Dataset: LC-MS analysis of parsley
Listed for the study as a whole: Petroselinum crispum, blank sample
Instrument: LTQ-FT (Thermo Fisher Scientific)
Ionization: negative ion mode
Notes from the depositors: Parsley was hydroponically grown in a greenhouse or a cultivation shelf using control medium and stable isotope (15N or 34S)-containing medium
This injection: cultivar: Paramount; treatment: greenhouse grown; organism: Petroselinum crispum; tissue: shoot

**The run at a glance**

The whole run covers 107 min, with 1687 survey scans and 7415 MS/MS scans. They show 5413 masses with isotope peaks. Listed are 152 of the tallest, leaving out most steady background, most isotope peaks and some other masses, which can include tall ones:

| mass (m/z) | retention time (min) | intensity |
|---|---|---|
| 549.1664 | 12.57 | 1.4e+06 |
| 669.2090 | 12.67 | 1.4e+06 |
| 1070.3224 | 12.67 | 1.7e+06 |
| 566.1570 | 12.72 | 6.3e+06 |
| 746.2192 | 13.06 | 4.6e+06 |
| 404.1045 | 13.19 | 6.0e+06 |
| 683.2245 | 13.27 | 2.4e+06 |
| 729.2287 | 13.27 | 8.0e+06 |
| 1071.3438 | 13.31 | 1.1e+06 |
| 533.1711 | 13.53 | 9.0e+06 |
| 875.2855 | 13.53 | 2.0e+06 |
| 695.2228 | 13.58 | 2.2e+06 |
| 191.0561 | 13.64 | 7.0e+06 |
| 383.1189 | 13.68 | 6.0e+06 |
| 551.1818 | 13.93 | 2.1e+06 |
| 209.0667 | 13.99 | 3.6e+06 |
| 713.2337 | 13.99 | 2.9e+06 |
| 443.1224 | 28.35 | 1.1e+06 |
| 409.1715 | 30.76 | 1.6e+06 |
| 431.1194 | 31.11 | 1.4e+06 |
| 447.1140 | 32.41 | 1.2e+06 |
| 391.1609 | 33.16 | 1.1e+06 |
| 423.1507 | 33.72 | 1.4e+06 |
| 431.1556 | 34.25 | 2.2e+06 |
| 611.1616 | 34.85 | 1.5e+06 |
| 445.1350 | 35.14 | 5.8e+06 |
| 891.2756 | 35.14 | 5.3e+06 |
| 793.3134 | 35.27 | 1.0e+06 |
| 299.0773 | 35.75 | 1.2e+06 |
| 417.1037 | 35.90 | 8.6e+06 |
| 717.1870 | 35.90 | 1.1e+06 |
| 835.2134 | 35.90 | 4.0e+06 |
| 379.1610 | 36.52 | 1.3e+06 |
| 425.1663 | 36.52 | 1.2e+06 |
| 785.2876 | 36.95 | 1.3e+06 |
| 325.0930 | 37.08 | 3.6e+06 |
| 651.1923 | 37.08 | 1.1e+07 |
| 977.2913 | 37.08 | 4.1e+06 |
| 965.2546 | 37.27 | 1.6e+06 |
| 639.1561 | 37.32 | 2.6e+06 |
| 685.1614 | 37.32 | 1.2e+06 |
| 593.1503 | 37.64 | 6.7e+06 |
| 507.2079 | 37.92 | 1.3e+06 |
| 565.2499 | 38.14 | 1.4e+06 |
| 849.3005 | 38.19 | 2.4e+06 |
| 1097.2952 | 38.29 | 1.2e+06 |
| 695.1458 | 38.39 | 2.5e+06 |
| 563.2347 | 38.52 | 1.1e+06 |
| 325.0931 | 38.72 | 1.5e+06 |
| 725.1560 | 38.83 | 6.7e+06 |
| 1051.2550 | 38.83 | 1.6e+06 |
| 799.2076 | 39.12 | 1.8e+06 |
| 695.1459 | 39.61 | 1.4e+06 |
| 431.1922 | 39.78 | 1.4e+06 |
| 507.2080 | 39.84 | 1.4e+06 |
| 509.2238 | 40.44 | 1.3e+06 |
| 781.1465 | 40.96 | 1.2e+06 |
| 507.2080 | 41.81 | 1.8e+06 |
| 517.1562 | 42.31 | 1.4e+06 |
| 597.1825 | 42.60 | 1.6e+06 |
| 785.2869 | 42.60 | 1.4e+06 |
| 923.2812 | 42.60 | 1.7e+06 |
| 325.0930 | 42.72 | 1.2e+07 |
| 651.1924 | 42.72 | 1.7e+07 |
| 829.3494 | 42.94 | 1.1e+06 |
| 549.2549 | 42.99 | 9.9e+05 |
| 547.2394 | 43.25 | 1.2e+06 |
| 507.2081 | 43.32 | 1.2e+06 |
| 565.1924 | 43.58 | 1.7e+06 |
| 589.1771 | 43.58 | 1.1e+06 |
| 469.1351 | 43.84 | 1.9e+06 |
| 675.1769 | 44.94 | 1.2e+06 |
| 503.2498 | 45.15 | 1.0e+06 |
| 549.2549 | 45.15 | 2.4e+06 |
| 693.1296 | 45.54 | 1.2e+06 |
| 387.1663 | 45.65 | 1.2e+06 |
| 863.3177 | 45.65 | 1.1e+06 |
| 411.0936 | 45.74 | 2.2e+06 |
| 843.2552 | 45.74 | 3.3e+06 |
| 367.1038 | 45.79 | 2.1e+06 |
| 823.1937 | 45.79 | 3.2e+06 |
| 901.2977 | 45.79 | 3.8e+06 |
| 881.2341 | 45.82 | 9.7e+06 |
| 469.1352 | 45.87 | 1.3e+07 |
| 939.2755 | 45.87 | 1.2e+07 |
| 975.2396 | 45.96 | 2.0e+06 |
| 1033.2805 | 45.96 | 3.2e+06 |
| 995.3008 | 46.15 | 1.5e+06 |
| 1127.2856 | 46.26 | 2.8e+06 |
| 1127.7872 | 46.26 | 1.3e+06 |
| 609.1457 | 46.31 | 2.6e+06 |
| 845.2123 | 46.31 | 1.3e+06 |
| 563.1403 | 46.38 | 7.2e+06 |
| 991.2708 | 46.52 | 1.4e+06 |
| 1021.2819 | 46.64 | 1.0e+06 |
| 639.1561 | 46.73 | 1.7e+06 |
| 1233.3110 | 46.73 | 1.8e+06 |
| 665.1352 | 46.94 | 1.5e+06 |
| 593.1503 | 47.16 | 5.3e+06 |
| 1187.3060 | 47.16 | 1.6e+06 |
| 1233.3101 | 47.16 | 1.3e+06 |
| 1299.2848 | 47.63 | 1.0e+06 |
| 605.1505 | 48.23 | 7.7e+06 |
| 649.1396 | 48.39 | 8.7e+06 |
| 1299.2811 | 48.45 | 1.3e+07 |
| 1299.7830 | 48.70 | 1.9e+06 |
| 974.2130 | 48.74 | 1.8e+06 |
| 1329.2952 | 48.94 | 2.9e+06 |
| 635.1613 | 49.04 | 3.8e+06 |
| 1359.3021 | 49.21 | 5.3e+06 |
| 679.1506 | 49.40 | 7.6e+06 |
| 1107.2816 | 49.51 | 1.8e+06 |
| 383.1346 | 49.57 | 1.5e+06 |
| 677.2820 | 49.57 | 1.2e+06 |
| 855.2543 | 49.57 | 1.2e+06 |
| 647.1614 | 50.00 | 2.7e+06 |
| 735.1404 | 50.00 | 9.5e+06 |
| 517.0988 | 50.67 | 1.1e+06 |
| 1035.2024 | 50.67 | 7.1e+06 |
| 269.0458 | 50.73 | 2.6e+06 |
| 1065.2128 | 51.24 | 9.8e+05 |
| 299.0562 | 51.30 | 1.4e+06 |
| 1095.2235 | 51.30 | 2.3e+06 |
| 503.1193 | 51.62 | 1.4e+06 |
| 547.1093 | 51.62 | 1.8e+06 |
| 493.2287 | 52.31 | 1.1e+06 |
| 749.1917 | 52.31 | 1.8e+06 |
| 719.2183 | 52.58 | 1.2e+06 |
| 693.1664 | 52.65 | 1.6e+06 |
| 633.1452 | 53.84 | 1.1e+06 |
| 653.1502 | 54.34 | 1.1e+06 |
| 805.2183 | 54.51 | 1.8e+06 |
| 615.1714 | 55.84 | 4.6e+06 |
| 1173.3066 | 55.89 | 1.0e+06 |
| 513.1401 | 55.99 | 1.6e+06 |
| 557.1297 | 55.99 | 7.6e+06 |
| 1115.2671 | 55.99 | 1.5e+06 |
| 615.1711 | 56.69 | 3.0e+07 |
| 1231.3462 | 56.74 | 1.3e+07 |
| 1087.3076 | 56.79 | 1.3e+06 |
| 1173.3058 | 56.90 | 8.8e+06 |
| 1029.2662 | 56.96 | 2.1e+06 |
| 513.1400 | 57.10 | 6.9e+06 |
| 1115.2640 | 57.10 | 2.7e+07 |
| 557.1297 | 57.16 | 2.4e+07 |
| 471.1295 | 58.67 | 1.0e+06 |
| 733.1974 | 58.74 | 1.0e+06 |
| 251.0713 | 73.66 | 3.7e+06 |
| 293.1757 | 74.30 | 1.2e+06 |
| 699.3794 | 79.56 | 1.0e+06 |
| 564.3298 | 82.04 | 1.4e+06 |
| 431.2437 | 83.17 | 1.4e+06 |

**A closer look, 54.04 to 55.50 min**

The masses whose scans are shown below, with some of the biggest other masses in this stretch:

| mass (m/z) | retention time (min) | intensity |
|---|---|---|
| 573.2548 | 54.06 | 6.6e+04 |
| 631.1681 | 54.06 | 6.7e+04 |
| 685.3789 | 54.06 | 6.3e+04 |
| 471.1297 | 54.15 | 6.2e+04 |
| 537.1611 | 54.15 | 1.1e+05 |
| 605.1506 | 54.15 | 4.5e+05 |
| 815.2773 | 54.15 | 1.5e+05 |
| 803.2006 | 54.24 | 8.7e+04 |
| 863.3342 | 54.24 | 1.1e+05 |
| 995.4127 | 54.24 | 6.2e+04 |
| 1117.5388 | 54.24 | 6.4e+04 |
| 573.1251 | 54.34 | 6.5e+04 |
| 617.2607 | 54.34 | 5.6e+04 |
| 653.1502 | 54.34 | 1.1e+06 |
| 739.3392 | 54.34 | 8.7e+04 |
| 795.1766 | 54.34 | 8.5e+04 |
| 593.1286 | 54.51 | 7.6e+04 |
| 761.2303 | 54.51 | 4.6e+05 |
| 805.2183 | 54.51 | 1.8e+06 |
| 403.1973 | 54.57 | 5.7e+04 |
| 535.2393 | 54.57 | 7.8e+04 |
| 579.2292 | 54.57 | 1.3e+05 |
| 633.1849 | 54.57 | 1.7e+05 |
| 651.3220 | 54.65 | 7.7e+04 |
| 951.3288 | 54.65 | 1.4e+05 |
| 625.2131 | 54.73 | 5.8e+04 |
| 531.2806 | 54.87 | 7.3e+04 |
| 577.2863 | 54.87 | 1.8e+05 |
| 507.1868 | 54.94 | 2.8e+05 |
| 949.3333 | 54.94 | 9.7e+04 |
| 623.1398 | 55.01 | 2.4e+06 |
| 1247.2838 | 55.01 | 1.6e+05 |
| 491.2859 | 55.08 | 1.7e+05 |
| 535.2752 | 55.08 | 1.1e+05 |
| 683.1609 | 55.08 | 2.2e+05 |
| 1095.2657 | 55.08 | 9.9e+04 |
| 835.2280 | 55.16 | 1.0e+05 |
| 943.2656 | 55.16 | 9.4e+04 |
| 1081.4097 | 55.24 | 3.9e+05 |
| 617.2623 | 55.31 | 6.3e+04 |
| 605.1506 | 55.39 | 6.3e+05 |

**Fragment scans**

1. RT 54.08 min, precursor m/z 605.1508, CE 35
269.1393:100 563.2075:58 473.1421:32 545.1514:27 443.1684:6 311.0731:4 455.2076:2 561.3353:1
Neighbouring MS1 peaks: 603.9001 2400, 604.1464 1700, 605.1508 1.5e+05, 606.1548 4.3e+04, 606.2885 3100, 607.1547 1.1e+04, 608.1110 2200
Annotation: Tentative composition C28H29O15-. This scan alone may not settle the call.

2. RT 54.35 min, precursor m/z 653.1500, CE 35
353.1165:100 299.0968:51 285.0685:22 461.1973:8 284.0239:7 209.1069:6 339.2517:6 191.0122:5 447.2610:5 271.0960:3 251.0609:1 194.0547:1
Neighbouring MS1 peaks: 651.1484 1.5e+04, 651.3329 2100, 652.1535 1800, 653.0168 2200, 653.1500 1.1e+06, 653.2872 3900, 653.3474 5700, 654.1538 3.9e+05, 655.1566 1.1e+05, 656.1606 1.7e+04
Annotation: Tentative composition C32H28F3N4O4S2-. This scan alone may not settle the call. Estimated probability 0.73.
Ranked candidates for C32H29F3N4O4S2 [M-H]-: CCCCc1nn(-c2ccccc2C(F)(F)F)c(=O)n1Cc1ccc(-c2ccccc2S(=O)(=O)NC(=O)c2sccc2C)cc1, p=0.19; CCCCc1nn(-c2ccccc2C(F)(F)F)c(=O)n1Cc1ccc(-c2ccccc2S(=O)(=O)NC(=O)c2ccc(C)s2)cc1, p=0.06; not listed, p=0.75

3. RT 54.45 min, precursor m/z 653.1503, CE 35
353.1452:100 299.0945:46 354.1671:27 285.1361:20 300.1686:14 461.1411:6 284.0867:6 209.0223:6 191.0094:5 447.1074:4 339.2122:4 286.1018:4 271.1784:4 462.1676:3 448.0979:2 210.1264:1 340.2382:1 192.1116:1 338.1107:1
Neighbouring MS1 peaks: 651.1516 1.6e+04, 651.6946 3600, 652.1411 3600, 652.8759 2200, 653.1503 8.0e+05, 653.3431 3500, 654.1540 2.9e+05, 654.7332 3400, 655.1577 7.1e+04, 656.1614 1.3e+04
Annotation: Tentative composition C32H28F3N4O4S2-. This scan alone may not settle the call. Estimated probability 0.73.
Ranked candidates for C32H29F3N4O4S2 [M-H]-: CCCCc1nn(-c2ccccc2C(F)(F)F)c(=O)n1Cc1ccc(-c2ccccc2S(=O)(=O)NC(=O)c2sccc2C)cc1, p=0.19; CCCCc1nn(-c2ccccc2C(F)(F)F)c(=O)n1Cc1ccc(-c2ccccc2S(=O)(=O)NC(=O)c2ccc(C)s2)cc1, p=0.06; not listed, p=0.75

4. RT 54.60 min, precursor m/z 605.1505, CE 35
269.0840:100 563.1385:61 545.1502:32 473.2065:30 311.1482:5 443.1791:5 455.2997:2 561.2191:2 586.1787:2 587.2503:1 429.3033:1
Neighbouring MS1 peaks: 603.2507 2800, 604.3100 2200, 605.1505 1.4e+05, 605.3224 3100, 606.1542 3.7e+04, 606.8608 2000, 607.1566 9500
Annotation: Tentative composition C28H29O15-. This scan alone may not settle the call.

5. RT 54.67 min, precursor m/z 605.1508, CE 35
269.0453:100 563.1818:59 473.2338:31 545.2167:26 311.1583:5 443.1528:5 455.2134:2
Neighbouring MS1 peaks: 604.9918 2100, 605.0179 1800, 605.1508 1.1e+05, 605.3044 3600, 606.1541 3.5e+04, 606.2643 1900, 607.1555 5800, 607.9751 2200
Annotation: Tentative composition C28H29O15-. Much of the strong signal is not assigned to this ion.

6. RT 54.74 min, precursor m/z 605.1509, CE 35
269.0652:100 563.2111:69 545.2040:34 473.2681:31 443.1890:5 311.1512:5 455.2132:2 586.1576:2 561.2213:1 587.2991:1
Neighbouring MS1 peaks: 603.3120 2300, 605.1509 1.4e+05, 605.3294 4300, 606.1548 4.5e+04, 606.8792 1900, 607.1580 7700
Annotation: Tentative composition C28H29O15-. This scan alone may not settle the call. Much of the strong signal is not assigned to this ion.

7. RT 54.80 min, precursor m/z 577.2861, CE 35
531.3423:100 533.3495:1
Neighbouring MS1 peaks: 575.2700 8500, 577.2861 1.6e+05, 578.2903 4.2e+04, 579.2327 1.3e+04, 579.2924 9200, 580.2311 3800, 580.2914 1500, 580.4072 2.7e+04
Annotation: Composition C27H45O13-; not identified further. This scan alone may not settle the call. Much of the strong signal is not assigned to this ion.

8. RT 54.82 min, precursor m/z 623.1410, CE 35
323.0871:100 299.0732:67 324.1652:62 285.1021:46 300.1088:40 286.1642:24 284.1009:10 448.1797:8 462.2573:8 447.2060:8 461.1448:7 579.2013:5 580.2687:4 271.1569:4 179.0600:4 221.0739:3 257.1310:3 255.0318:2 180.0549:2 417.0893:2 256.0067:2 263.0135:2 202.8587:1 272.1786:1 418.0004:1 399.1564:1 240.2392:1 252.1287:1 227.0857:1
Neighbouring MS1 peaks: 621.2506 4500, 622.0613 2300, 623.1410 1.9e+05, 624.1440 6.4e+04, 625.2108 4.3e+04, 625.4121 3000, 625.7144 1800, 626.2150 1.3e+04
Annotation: Tentative composition C31H27O14-. This scan alone may not settle the call.

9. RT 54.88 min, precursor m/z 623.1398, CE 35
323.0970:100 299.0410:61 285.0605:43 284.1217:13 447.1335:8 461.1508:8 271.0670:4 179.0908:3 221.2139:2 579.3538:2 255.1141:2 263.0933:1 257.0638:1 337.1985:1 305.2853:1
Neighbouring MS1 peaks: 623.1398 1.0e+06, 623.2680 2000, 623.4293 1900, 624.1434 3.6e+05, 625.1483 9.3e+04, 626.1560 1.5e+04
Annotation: Tentative composition C31H27O14-. Estimated probability 0.89.
Annotated peaks: m/z 271.0670 C8H15O10-; m/z 284.1217 C21H16O-•; m/z 285.0605 C12H13O8-; m/z 299.0410 C12H11O9-

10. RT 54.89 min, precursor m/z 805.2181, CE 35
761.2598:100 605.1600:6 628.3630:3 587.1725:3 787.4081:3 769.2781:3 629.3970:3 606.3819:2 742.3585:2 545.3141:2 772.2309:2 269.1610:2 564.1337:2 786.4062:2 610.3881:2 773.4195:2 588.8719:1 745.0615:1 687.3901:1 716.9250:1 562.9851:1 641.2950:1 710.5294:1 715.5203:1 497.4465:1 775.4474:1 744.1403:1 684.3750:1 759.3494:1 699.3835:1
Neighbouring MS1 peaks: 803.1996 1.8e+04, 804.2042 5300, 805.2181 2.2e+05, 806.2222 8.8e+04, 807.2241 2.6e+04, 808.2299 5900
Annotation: Tentative composition C37H41O20-. This scan alone may not settle the call. Much of the strong signal is not assigned to this ion.

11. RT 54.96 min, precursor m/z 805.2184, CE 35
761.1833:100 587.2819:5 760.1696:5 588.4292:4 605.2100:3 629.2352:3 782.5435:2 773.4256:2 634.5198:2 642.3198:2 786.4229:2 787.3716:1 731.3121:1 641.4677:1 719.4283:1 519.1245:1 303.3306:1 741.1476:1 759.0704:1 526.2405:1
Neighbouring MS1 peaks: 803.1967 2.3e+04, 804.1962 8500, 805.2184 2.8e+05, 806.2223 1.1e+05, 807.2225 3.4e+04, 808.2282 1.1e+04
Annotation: Tentative composition C37H41O20-. This scan alone may not settle the call. Much of the strong signal is not assigned to this ion.

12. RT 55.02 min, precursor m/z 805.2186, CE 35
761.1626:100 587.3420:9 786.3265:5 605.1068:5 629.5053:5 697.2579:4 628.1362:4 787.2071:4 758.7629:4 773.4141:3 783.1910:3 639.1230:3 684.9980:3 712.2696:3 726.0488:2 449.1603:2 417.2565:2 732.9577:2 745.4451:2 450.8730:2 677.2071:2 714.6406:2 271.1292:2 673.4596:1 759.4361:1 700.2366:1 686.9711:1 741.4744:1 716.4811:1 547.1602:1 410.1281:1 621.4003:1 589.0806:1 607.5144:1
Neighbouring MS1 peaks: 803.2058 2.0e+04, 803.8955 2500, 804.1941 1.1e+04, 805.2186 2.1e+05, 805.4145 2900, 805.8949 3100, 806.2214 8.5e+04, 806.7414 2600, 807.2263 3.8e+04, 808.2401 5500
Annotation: Tentative composition C37H41O20-. This scan alone may not settle the call.

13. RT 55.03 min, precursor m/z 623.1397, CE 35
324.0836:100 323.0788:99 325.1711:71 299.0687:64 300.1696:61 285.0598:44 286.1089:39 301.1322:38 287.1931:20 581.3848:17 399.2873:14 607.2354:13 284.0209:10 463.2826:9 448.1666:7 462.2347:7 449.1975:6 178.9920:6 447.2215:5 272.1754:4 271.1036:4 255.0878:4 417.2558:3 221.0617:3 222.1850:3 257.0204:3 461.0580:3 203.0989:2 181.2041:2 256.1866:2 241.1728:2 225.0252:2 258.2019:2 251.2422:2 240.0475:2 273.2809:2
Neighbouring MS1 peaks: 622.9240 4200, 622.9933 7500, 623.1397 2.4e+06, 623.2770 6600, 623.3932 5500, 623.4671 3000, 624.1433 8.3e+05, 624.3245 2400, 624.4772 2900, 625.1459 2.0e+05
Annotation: Tentative composition C31H27O14-. This scan alone may not settle the call.

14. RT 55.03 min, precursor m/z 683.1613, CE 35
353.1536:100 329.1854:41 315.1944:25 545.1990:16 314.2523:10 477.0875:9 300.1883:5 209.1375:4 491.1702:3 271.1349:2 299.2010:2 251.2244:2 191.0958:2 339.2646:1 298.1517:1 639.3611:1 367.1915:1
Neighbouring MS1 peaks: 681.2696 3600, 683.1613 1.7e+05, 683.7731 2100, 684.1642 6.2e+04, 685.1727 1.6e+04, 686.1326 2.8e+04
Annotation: Tentative composition C33H31O16-. This scan alone may not settle the call. Estimated probability 0.69.
Annotated peaks: m/z 353.1536 C25H21O2-; m/z 477.0875 C18H21O15-

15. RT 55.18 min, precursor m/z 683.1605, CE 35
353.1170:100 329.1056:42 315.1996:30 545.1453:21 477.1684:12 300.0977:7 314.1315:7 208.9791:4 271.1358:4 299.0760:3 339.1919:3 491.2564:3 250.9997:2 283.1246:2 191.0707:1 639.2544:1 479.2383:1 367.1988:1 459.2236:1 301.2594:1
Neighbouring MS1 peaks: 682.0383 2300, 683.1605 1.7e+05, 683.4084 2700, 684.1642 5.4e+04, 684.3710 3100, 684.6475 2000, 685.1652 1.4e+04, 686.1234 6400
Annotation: Tentative composition C33H31O16-. This scan alone may not settle the call. Estimated probability 0.76.
Annotated peaks: m/z 353.1170 C24H17O3-; m/z 545.1453 C30H25O10- loss of C3H6O6

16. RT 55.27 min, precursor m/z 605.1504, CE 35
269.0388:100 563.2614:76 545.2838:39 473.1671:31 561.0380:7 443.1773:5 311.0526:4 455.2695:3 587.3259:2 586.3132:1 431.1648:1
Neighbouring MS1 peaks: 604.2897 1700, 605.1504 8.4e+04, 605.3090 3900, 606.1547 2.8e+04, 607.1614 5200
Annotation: Tentative composition C28H29O15-. This scan alone may not settle the call. Much of the strong signal is not assigned to this ion.

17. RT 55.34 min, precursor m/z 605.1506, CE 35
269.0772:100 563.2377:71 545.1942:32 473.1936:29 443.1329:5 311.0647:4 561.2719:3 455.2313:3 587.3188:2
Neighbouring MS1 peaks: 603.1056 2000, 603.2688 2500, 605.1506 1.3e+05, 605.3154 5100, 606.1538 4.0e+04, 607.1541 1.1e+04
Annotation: Tentative composition C28H29O15-. This scan alone may not settle the call. Much of the strong signal is not assigned to this ion.

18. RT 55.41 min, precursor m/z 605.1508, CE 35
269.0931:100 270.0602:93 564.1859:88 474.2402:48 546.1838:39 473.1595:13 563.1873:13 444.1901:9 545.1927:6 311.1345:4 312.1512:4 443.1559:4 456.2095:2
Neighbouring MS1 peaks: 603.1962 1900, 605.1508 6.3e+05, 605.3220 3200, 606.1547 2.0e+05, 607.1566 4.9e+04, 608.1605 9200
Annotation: Tentative composition C28H29O15-. This scan alone may not settle the call. Much of the strong signal is not assigned to this ion.

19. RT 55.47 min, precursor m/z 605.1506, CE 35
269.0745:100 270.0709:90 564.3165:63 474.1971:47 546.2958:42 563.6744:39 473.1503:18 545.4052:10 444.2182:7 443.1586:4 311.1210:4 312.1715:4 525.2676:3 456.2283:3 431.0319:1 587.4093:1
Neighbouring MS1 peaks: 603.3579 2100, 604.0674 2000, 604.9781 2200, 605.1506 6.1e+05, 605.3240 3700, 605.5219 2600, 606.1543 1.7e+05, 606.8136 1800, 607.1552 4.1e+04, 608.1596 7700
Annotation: Tentative composition C28H29O15-. This scan alone may not settle the call. Much of the strong signal is not assigned to this ion.

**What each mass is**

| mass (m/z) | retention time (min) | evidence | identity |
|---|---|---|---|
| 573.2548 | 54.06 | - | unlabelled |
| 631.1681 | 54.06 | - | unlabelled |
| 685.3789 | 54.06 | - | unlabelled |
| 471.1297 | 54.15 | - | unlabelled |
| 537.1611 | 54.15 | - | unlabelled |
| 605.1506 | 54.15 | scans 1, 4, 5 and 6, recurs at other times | tentatively C28H29O15- (perhaps background, or a peak's tail) |
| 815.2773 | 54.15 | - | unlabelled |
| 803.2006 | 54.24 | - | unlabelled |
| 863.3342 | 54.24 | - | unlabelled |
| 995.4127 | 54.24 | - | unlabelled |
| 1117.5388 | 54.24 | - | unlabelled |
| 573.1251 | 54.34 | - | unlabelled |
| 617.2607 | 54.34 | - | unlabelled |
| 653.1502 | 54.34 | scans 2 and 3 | tentatively C32H28F3N4O4S2- |
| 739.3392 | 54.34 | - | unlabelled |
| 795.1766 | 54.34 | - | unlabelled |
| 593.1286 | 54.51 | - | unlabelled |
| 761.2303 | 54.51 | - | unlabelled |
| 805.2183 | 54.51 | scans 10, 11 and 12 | tentatively C37H41O20- (the spectrum may be mixed) |
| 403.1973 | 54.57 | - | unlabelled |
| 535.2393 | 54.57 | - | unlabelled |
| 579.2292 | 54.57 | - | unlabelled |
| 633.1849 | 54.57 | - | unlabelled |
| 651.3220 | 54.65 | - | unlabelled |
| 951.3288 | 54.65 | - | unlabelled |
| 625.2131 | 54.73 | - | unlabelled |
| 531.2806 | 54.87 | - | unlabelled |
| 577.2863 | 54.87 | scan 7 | probably C27H45O13- (the spectrum may be mixed) |
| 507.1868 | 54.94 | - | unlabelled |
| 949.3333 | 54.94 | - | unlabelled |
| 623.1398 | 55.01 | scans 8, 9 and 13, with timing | probably [M-H]- of the molecule that gives 683.1609 (tentatively C31H28O14) |
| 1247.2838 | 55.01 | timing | probably [2M-H]- of the molecule that gives 683.1609 (tentatively C31H28O14) |
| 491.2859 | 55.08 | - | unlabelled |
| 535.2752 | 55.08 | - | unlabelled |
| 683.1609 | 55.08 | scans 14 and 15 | tentatively C33H31O16-, which with 623.1398 and 1247.2838 fits [M+CH3COO]- of C31H28O14 |
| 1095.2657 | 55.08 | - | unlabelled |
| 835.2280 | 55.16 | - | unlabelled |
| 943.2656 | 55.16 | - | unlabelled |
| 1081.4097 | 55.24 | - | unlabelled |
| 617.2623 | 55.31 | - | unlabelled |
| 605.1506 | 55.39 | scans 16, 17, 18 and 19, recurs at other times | tentatively C28H29O15- (the spectrum may be mixed) (perhaps background, or a peak's tail) |

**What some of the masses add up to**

- At 55.08 min, 3 masses probably come from one molecule, C31H28O14: 683.1609 [M+CH3COO]-, 623.1398 [M-H]- and 1247.2838 [2M-H]-.